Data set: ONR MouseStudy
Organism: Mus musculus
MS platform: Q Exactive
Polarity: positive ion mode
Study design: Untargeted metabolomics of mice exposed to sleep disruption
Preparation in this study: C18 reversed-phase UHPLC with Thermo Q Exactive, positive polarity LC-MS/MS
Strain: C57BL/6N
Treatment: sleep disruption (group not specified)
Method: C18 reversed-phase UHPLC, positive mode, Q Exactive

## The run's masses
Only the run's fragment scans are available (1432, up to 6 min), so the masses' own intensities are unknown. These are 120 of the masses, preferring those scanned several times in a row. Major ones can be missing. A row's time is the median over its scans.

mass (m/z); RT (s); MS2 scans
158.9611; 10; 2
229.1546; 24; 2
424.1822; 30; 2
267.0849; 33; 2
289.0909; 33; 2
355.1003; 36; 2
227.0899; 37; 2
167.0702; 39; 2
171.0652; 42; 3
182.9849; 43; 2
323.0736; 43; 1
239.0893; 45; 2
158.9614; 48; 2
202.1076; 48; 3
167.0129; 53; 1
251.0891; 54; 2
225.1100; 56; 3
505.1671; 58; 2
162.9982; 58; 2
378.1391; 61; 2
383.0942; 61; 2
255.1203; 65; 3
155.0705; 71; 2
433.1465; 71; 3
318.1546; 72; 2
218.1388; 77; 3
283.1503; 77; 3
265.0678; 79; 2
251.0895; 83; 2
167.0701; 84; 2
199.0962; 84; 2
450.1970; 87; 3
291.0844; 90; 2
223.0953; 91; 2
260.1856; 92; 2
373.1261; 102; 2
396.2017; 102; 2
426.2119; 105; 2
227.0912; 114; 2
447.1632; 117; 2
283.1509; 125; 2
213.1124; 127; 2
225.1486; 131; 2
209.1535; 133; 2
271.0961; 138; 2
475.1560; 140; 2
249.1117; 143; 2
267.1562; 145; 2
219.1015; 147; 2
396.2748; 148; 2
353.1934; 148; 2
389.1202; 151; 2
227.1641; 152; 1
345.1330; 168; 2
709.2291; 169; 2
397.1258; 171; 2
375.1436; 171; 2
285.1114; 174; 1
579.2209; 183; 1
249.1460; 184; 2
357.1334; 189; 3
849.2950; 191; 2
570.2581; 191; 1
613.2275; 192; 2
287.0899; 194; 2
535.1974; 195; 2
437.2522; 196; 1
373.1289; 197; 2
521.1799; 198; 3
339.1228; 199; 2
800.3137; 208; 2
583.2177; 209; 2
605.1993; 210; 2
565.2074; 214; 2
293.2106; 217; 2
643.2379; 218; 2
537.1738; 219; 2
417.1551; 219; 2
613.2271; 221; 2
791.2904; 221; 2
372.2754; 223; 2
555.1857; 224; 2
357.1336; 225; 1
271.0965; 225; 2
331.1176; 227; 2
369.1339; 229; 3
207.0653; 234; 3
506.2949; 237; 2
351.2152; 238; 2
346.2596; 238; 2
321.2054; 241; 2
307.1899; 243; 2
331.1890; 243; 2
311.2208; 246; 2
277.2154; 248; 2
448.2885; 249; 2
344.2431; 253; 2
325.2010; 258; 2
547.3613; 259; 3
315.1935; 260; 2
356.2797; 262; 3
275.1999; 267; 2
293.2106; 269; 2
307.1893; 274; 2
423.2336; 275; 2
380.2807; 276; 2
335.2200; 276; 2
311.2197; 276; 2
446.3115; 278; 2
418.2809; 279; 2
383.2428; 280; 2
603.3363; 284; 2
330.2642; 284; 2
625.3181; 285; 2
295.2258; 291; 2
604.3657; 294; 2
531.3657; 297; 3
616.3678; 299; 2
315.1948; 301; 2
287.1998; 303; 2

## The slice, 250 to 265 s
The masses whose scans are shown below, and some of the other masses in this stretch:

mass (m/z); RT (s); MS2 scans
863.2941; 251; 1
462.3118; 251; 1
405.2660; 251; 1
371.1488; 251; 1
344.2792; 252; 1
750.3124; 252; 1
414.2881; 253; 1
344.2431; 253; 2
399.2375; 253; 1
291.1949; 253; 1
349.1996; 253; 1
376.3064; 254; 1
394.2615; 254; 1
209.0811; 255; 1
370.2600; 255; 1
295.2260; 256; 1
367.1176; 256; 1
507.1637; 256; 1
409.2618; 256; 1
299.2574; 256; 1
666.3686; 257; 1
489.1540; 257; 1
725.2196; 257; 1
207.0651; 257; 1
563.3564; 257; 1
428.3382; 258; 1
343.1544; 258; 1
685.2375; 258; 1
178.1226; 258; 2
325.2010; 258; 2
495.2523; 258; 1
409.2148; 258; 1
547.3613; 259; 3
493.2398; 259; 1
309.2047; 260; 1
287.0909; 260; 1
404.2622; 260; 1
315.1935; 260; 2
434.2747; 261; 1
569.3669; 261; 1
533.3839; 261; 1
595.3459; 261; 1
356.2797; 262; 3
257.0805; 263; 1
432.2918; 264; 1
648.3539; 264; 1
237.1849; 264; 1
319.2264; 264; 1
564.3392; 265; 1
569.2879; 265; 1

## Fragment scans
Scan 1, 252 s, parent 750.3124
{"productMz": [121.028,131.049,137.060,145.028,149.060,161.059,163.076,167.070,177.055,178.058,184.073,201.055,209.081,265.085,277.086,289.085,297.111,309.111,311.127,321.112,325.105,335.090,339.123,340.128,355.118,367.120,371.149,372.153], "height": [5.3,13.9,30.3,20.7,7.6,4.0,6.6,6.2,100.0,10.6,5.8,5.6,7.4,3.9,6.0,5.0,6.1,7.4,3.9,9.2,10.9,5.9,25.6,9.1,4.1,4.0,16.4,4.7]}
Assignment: Tentative composition C40H48NO13+.
Peak assignments:
121.028: C7H5O2+
131.049: C9H7O+
137.060: C8H9O2+
145.028: C9H5O2+
149.060: C9H9O2+
161.059: C10H9O2+
163.076: C10H11O2+
167.070: C9H11O3+
177.055: C10H9O3+
201.055: C12H9O3+
209.081: C11H13O4+
277.086: C18H13O3+
289.085: C19H13O3+
297.111: C18H17O4+
309.111: C19H17O4+
321.112: C20H17O4+
325.105: C19H17O5+
335.090: C20H15O5+
339.123: C20H19O5+
355.118: C20H19O6+
371.149: C21H23O6+

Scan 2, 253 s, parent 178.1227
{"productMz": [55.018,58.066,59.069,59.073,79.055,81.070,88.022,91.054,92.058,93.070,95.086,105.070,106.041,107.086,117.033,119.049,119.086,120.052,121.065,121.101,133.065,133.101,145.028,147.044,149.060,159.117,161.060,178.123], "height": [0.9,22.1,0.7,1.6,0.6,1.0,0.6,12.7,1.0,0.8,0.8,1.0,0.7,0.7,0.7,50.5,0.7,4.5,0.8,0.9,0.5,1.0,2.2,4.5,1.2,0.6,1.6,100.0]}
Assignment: Ion formula C11H16NO+; adduct and structure open.
Peak assignments:
58.066: C3H8N+ (C8H8O lost)
91.054: C7H7+ (C4H9NO lost)
119.049: C8H7O+ (C3H9N lost)
178.123: C11H16NO+ (precursor)
Candidates for C11H16NO [M]+, with the chance of each:
16% (2-formylphenyl)methyl-trimethylazanium, C[N+](C)(C)Cc1ccccc1C=O
9% trimethyl(phenacyl)azanium, C[N+](C)(C)CC(=O)c1ccccc1
6% (3-formylphenyl)methyl-trimethylazanium, C[N+](C)(C)Cc1cccc(C=O)c1
69% other

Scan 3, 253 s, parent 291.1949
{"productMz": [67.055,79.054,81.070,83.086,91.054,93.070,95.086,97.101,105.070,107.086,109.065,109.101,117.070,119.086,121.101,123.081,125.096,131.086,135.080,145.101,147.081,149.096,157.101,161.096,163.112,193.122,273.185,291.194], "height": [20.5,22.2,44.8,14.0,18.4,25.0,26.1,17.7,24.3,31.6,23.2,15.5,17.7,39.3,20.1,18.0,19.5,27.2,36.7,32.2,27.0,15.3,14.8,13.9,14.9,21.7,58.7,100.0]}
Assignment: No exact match. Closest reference: FA 18:2;O3 ([M+H-2H2O]+ 293.2111), shifted by -2.0157 (-H2). That gives C18H27O3+. The scaffold is a hypothesis.
Peak assignments:
67.055: C5H7+
79.054: C6H7+
81.070: C6H9+
83.086: C6H11+
91.054: C7H7+
93.070: C7H9+ (C11H18O3 lost)
95.086: C7H11+ (C11H16O3 lost)
97.101: C7H13+ (C11H14O3 lost)
105.070: C8H9+ (C10H18O3 lost)
107.086: C8H11+ (C10H16O3 lost)
109.065: C7H9O+ (C11H18O2 lost)
109.101: C8H13+ (C10H14O3 lost)
117.070: C9H9+ (C9H18O3 lost)
119.086: C9H11+ (C9H16O3 lost)
121.101: C9H13+ (C9H14O3 lost)
123.081: C8H11O+ (C10H16O2 lost)
125.096: C8H13O+ (C10H14O2 lost)
131.086: C10H11+ (C8H16O3 lost)
135.080: C9H11O+ (C9H16O2 lost)
145.101: C11H13+ (C7H14O3 lost)
147.081: C10H11O+ (C8H16O2 lost)
149.096: C10H13O+ (C8H14O2 lost)
157.101: C12H13+ (C6H14O3 lost)
161.096: C11H13O+ (C7H14O2 lost)
163.112: C11H15O+ (C7H12O2 lost)
273.185: C18H25O2+ (H2O lost)
291.194: C18H27O3+ (precursor)

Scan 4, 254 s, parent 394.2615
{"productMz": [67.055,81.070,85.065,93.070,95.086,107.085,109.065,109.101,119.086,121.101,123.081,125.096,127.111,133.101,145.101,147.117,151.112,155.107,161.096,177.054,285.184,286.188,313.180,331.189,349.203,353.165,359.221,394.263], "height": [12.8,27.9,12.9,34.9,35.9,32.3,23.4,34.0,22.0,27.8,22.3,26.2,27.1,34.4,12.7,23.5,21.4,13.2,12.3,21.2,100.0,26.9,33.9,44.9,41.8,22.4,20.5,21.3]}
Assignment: Precursor loses C2H7N to 349.203. By mass alone: 151.112 C10H15O+, 147.117 C11H15+, 145.101 C11H13+, 133.101 C10H13+, 123.081 C8H11O+, 121.101 C9H13+, 119.086 C9H11+, 109.101 C8H13+, 109.065 C7H9O+, 107.085 C8H11+, 95.086 C7H11+, 93.070 C7H9+, 85.065 C5H9O+, 81.070 C6H9+, 67.055 C5H7+. Formula: undetermined. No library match.

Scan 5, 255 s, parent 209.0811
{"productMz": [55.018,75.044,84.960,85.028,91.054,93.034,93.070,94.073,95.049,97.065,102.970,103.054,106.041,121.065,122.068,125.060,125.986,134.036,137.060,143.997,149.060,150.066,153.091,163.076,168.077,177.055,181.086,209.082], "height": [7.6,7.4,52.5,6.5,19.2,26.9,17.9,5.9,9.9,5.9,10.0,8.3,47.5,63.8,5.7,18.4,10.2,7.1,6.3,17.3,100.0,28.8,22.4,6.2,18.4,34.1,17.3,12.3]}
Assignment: Ion formula C11H13O4+; adduct and structure open.
Peak assignments:
55.018: C3H3O+ (C8H10O3 lost)
75.044: C3H7O2+ (C8H6O2 lost)
85.028: C4H5O2+ (C7H8O2 lost)
91.054: C7H7+ (C4H6O4 lost)
93.034: C6H5O+ (C5H8O3 lost)
93.070: C7H9+ (C4H4O4 lost)
95.049: C6H7O+ (C5H6O3 lost)
97.065: C6H9O+ (C5H4O3 lost)
103.054: C8H7+ (C3H6O4 lost)
106.041: C7H6O+•
121.065: C8H9O+ (C3H4O3 lost)
125.060: C7H9O2+ (C4H4O2 lost)
137.060: C8H9O2+ (C3H4O2 lost)
149.060: C9H9O2+ (C2H4O2 lost)
153.091: C9H13O2+ (C2O2 lost)
163.076: C10H11O2+ (CH2O2 lost)
177.055: C10H9O3+ (CH4O lost)
181.086: C10H13O3+ (CO lost)
209.082: C11H13O4+ (precursor)

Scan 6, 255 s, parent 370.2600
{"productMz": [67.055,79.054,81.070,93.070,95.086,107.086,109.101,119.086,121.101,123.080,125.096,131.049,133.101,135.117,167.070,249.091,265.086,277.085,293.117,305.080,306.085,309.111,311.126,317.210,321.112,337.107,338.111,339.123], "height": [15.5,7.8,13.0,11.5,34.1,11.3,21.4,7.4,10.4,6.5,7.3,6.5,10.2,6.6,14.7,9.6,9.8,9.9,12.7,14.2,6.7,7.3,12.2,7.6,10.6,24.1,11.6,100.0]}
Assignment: Tentative composition C20H36NO5+. Another ion of the same compound would help confirm this. Some main peaks are unassigned, so the spectrum may be mixed.

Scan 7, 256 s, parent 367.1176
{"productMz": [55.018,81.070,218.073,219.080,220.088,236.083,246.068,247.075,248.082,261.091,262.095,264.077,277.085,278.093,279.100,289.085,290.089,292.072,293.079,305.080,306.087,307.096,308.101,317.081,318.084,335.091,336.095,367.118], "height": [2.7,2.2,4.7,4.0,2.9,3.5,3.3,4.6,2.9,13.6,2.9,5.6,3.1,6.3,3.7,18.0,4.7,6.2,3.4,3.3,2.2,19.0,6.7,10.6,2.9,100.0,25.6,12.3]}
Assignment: Ion C21H19O6+, likely [M+H]+ of C21H18O6; structure open.
Peak assignments:
219.080: C16H11O+ (C5H8O5 lost)
247.075: C17H11O2+ (C4H8O4 lost)
261.091: C18H13O2+ (C3H6O4 lost)
289.085: C19H13O3+ (C2H6O3 lost)
307.096: C19H15O4+ (C2H4O2 lost)
317.081: C20H13O4+
335.091: C20H15O5+ (CH4O lost)
367.118: C21H19O6+ (precursor)

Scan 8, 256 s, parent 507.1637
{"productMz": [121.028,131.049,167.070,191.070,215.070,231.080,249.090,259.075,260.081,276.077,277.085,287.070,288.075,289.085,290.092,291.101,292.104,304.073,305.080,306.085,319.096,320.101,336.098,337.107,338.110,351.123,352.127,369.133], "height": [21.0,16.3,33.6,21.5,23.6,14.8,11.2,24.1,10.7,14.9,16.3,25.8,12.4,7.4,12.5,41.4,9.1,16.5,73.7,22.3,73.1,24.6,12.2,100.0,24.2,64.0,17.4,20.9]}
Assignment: Ion C28H27O9+, likely [M+H]+ of C28H26O9; structure open.
Peak assignments:
121.028: C7H5O2+
131.049: C9H7O+
167.070: C9H11O3+
191.070: C11H11O3+
215.070: C13H11O3+
231.080: C17H11O+
249.090: C17H13O2+
259.075: C18H11O2+
276.077: C18H12O3+•
277.085: C18H13O3+
287.070: C19H11O3+
289.085: C19H13O3+
290.092: C19H14O3+•
291.101: C19H15O3+
304.073: C19H12O4+•
305.080: C19H13O4+
319.096: C20H15O4+ (C8H12O5 lost)
336.098: C20H16O5+•
337.107: C20H17O5+ (C8H10O4 lost)
351.123: C21H19O5+ (C7H8O4 lost)
369.133: C21H21O6+ (C7H6O3 lost)
Candidates for C28H26O9 [M+H]+, with the chance of each:
21% COc1cc(C2Oc3c(OC)cc(C=CC=O)cc3C2COC(=O)c2ccc(O)cc2)cc(OC)c1O (in silico)
79% other

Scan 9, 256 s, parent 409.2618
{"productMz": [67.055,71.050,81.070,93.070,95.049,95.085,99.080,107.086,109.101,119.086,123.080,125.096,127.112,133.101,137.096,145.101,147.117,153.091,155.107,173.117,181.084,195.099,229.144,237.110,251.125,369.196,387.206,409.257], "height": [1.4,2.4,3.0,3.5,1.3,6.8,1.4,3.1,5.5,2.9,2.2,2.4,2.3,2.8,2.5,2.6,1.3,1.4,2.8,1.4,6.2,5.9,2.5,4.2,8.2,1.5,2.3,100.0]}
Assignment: By mass alone: 155.107 C9H15O2+, 147.117 C11H15+, 145.101 C11H13+, 137.096 C9H13O+, 133.101 C10H13+, 119.086 C9H11+, 109.101 C8H13+, 107.086 C8H11+, 95.085 C7H11+, 93.070 C7H9+, 81.070 C6H9+, 71.050 C4H7O+, 67.055 C5H7+. Formula: undetermined. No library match.

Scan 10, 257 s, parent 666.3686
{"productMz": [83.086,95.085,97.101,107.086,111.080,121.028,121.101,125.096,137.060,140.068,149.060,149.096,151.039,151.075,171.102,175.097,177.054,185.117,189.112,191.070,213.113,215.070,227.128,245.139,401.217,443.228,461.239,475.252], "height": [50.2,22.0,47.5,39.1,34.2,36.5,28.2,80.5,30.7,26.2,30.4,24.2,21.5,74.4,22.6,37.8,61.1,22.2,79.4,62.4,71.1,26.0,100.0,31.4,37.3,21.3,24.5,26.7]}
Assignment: Tentative composition C31H56NO14+.
Peak assignments:
83.086: C6H11+
95.085: C7H11+
97.101: C7H13+
107.086: C8H11+
111.080: C7H11O+
121.028: C7H5O2+
121.101: C9H13+
125.096: C8H13O+
137.060: C8H9O2+
149.060: C9H9O2+
149.096: C10H13O+
151.039: C8H7O3+
151.075: C9H11O2+
171.102: C9H15O3+
175.097: C8H15O4+
177.054: C10H9O3+
185.117: C10H17O3+
189.112: C9H17O4+
191.070: C11H11O3+
213.113: C11H17O4+
215.070: C13H11O3+
227.128: C12H19O4+
245.139: C12H21O5+
401.217: C20H33O8+
443.228: C22H35O9+
461.239: C22H37O10+
475.252: C23H39O10+ (C8H17NO4 lost)

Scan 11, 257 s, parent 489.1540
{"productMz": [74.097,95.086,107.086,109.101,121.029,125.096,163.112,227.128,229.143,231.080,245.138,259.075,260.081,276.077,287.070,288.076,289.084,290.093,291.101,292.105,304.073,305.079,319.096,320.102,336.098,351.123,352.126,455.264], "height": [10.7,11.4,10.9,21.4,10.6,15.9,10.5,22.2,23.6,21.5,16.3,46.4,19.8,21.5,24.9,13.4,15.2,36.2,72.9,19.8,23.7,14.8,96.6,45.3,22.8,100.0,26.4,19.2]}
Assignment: Ion C28H25O8+, likely [M+H]+ of C28H24O8; structure open.
Peak assignments:
95.086: C7H11+
107.086: C8H11+
109.101: C8H13+
121.029: C7H5O2+
125.096: C8H13O+
163.112: C11H15O+
231.080: C17H11O+
259.075: C18H11O2+
276.077: C18H12O3+•
287.070: C19H11O3+
290.093: C19H14O3+•
291.101: C19H15O3+ (C9H10O5 lost)
304.073: C19H12O4+•
319.096: C20H15O4+ (C8H10O4 lost)
336.098: C20H16O5+•
351.123: C21H19O5+ (C7H6O3 lost)

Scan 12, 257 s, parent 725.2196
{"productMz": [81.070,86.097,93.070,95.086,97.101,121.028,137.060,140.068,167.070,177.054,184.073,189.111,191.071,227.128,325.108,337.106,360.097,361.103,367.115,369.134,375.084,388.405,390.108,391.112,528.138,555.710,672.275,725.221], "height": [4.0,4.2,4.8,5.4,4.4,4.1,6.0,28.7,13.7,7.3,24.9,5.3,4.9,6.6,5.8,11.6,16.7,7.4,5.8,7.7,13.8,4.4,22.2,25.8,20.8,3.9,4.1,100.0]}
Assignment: By mass alone: 97.101 C7H13+, 95.086 C7H11+, 93.070 C7H9+, 86.097 C5H12N+, 81.070 C6H9+. Formula: undetermined. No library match.

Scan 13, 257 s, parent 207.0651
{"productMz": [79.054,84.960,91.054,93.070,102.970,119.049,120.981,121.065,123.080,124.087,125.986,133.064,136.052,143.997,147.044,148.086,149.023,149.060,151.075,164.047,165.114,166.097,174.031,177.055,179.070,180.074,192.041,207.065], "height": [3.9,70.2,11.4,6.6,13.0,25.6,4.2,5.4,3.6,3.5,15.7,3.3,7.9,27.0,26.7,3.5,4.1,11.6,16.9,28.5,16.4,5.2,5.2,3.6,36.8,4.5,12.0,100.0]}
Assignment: Tentative composition C11H11O4+.
Peak assignments:
79.054: C6H7+ (C5H4O4 lost)
91.054: C7H7+ (C4H4O4 lost)
93.070: C7H9+ (C4H2O4 lost)
119.049: C8H7O+ (C3H4O3 lost)
121.065: C8H9O+ (C3H2O3 lost)
123.080: C8H11O+ (C3O3 lost)
133.064: C9H9O+ (C2H2O3 lost)
136.052: C8H8O2+•
147.044: C9H7O2+ (C2H4O2 lost)
149.023: C8H5O3+ (C3H6O lost)
149.060: C9H9O2+ (C2H2O2 lost)
151.075: C9H11O2+ (C2O2 lost)
164.047: C9H8O3+•
177.055: C10H9O3+ (CH2O lost)
179.070: C10H11O3+ (CO lost)
192.041: C10H8O4+•
207.065: C11H11O4+ (precursor)

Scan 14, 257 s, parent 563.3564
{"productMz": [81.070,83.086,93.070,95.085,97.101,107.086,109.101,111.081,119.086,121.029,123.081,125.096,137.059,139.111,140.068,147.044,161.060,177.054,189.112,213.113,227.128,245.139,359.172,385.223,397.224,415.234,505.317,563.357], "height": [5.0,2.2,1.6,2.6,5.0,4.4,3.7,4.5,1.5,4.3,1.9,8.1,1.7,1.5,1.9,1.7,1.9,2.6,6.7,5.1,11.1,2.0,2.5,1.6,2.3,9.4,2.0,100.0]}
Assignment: Tentative formulas, best first: C32H51O8+, score 0.73. Under C32H51O8+: fragments: 505.317 C29H45O7+, 415.234 C21H35O8+, 397.224 C21H33O7+, 385.223 C20H33O7+, 245.139 C12H21O5+, 227.128 C12H19O4+, 213.113 C11H17O4+, 189.112 C9H17O4+, 177.054 C10H9O3+, 161.060 C10H9O2+, 147.044 C9H7O2+, 139.111 C9H15O+, 137.059 C8H9O2+, 125.096 C8H13O+, 123.081 C8H11O+, 121.029 C7H5O2+, 119.086 C9H11+, 111.081 C7H11O+, 109.101 C8H13+, 107.086 C8H11+, 97.101 C7H13+, 95.085 C7H11+, 93.070 C7H9+, 83.086 C6H11+, 81.070 C6H9+. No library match.

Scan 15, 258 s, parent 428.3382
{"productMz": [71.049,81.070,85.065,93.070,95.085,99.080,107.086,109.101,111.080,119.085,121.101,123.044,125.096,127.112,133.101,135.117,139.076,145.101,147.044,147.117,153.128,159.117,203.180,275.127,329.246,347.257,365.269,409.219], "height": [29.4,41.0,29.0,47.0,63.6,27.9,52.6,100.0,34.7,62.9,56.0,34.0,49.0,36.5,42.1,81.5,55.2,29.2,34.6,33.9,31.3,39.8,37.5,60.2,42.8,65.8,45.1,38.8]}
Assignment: By mass alone: 159.117 C12H15+, 153.128 C10H17O+, 147.117 C11H15+, 145.101 C11H13+, 135.117 C10H15+, 133.101 C10H13+, 127.112 C8H15O+, 125.096 C8H13O+, 123.044 C7H7O2+, 121.101 C9H13+, 119.085 C9H11+, 111.080 C7H11O+, 109.101 C8H13+, 107.086 C8H11+, 95.085 C7H11+, 93.070 C7H9+, 85.065 C5H9O+, 81.070 C6H9+, 71.049 C4H7O+. Tentative formulas, best first: C24H46NO5+, score 0.46. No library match.

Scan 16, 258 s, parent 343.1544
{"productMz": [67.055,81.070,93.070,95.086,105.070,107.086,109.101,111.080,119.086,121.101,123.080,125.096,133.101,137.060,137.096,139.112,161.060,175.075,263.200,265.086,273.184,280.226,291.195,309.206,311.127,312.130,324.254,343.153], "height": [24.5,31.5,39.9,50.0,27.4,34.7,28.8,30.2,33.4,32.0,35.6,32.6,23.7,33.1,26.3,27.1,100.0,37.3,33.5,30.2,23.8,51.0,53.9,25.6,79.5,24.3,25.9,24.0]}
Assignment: Tentative composition C20H23O5+.
Peak assignments:
67.055: C5H7+
81.070: C6H9+
93.070: C7H9+
95.086: C7H11+
105.070: C8H9+
107.086: C8H11+
109.101: C8H13+
111.080: C7H11O+
119.086: C9H11+
121.101: C9H13+
123.080: C8H11O+
125.096: C8H13O+
133.101: C10H13+
137.060: C8H9O2+
137.096: C9H13O+
139.112: C9H15O+
161.060: C10H9O2+ (C10H14O3 lost)
175.075: C11H11O2+ (C9H12O3 lost)
265.086: C17H13O3+
311.127: C19H19O4+ (CH4O lost)
343.153: C20H23O5+ (precursor)

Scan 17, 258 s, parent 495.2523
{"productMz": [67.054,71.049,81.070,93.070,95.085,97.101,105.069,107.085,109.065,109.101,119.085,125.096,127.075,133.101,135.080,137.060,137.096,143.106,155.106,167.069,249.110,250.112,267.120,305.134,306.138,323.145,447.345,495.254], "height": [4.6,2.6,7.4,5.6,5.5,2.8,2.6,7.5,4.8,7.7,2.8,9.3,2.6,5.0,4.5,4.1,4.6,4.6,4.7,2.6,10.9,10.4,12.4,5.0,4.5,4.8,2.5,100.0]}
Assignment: By mass alone: 137.096 C9H13O+, 133.101 C10H13+, 119.085 C9H11+, 109.101 C8H13+, 107.085 C8H11+, 105.069 C8H9+, 97.101 C7H13+, 95.085 C7H11+, 93.070 C7H9+, 81.070 C6H9+, 71.049 C4H7O+, 67.054 C5H7+. Formula: undetermined. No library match.

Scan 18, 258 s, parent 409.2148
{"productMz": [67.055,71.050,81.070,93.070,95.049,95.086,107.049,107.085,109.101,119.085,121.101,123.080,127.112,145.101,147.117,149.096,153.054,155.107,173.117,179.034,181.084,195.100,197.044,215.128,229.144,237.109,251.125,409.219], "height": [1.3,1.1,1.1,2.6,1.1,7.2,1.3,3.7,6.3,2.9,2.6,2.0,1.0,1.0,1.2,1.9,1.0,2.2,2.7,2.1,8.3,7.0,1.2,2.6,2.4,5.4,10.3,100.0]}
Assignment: By mass alone: 173.117 C9H17O3+, 155.107 C9H15O2+, 149.096 C10H13O+, 147.117 C11H15+, 145.101 C11H13+, 127.112 C8H15O+, 121.101 C9H13+, 119.085 C9H11+, 109.101 C8H13+, 107.085 C8H11+, 95.086 C7H11+, 93.070 C7H9+, 81.070 C6H9+, 71.050 C4H7O+, 67.055 C5H7+. Formula: undetermined. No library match.

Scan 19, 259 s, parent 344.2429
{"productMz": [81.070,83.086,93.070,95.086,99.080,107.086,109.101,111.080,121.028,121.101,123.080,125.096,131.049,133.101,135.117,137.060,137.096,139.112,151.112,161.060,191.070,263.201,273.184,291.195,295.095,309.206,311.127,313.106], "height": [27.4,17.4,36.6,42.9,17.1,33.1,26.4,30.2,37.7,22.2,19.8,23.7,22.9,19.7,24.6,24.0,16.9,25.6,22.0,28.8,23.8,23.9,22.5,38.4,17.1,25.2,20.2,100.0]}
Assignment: Ion C18H34NO5+, likely [M+NH4]+ of C18H30O5; structure open.
Peak assignments:
81.070: C6H9+
83.086: C6H11+
93.070: C7H9+
95.086: C7H11+
99.080: C6H11O+
107.086: C8H11+
109.101: C8H13+
111.080: C7H11O+
121.028: C7H5O2+
121.101: C9H13+
123.080: C8H11O+
125.096: C8H13O+
131.049: C9H7O+
133.101: C10H13+
135.117: C10H15+
137.060: C8H9O2+
137.096: C9H13O+
139.112: C9H15O+
151.112: C10H15O+ (C8H19NO4 lost)
161.060: C10H9O2+
263.201: C17H27O2+
273.184: C18H25O2+
291.195: C18H27O3+ (2 H2O + NH3 lost)
309.206: C18H29O4+ (H2O + NH3 lost)

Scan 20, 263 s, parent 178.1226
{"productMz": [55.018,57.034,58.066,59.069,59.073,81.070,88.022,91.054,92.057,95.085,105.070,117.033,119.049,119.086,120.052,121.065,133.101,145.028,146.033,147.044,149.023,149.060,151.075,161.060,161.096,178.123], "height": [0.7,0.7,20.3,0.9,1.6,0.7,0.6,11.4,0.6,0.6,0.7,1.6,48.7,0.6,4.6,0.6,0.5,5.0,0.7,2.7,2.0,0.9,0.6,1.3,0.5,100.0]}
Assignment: Ion formula C11H16NO+; adduct and structure open.
Peak assignments:
58.066: C3H8N+ (C8H8O lost)
91.054: C7H7+ (C4H9NO lost)
119.049: C8H7O+ (C3H9N lost)
178.123: C11H16NO+ (precursor)
Candidates for C11H16NO [M]+, with the chance of each:
34% (3-formylphenyl)methyl-trimethylazanium, C[N+](C)(C)Cc1cccc(C=O)c1
27% (2-formylphenyl)methyl-trimethylazanium, C[N+](C)(C)Cc1ccccc1C=O
16% trimethyl(phenacyl)azanium, C[N+](C)(C)CC(=O)c1ccccc1
4% (4-formylphenyl)methyl-trimethylazanium, C[N+](C)(C)Cc1ccc(C=O)cc1
19% other

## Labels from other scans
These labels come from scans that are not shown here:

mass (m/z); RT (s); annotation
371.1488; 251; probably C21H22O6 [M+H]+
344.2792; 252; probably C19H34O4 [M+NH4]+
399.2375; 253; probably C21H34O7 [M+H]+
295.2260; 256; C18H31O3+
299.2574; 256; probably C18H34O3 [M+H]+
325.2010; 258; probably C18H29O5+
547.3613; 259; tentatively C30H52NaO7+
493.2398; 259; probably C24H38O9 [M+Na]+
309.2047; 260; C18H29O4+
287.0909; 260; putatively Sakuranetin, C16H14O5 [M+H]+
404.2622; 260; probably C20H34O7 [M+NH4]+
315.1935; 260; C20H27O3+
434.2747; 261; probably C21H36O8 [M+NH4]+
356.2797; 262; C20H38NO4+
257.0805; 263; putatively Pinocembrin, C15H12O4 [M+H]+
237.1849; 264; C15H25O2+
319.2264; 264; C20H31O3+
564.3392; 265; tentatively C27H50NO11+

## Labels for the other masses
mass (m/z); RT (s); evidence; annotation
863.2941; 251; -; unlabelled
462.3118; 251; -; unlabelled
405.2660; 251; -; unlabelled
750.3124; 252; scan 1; tentatively C40H48NO13+
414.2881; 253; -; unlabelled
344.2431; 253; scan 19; probably C18H30O5 [M+NH4]+
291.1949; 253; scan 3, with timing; probably [M+H-2H2O]+ of the molecule that gives 344.2431 (C18H30O5)
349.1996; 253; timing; probably [M+Na]+ of the molecule that gives 344.2431 (C18H30O5)
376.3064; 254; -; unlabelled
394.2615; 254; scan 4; unlabelled
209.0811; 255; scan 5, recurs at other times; C11H13O4+ (perhaps background, or a peak's tail)
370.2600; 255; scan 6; tentatively C20H36NO5+ (the spectrum may be mixed)
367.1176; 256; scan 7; probably C21H18O6 [M+H]+
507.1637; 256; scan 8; probably C28H26O9 [M+H]+
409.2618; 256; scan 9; unlabelled
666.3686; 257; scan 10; tentatively C31H56NO14+
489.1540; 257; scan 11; probably C28H24O8 [M+H]+
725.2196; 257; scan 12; unlabelled
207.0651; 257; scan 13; tentatively C11H11O4+
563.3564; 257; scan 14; unlabelled
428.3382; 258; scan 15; unlabelled
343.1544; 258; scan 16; tentatively C20H23O5+
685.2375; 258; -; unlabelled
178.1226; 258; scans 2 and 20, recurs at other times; C11H16NO+ (perhaps background, or a peak's tail)
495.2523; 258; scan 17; unlabelled
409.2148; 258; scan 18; unlabelled
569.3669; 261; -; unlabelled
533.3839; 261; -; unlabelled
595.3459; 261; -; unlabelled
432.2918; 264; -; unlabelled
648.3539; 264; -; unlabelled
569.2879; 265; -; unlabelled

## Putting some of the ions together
- At 253 s, 3 masses probably come from one molecule, C18H30O5: 344.2431 [M+NH4]+, 349.1996 [M+Na]+ and 291.1949 [M+H-2H2O]+.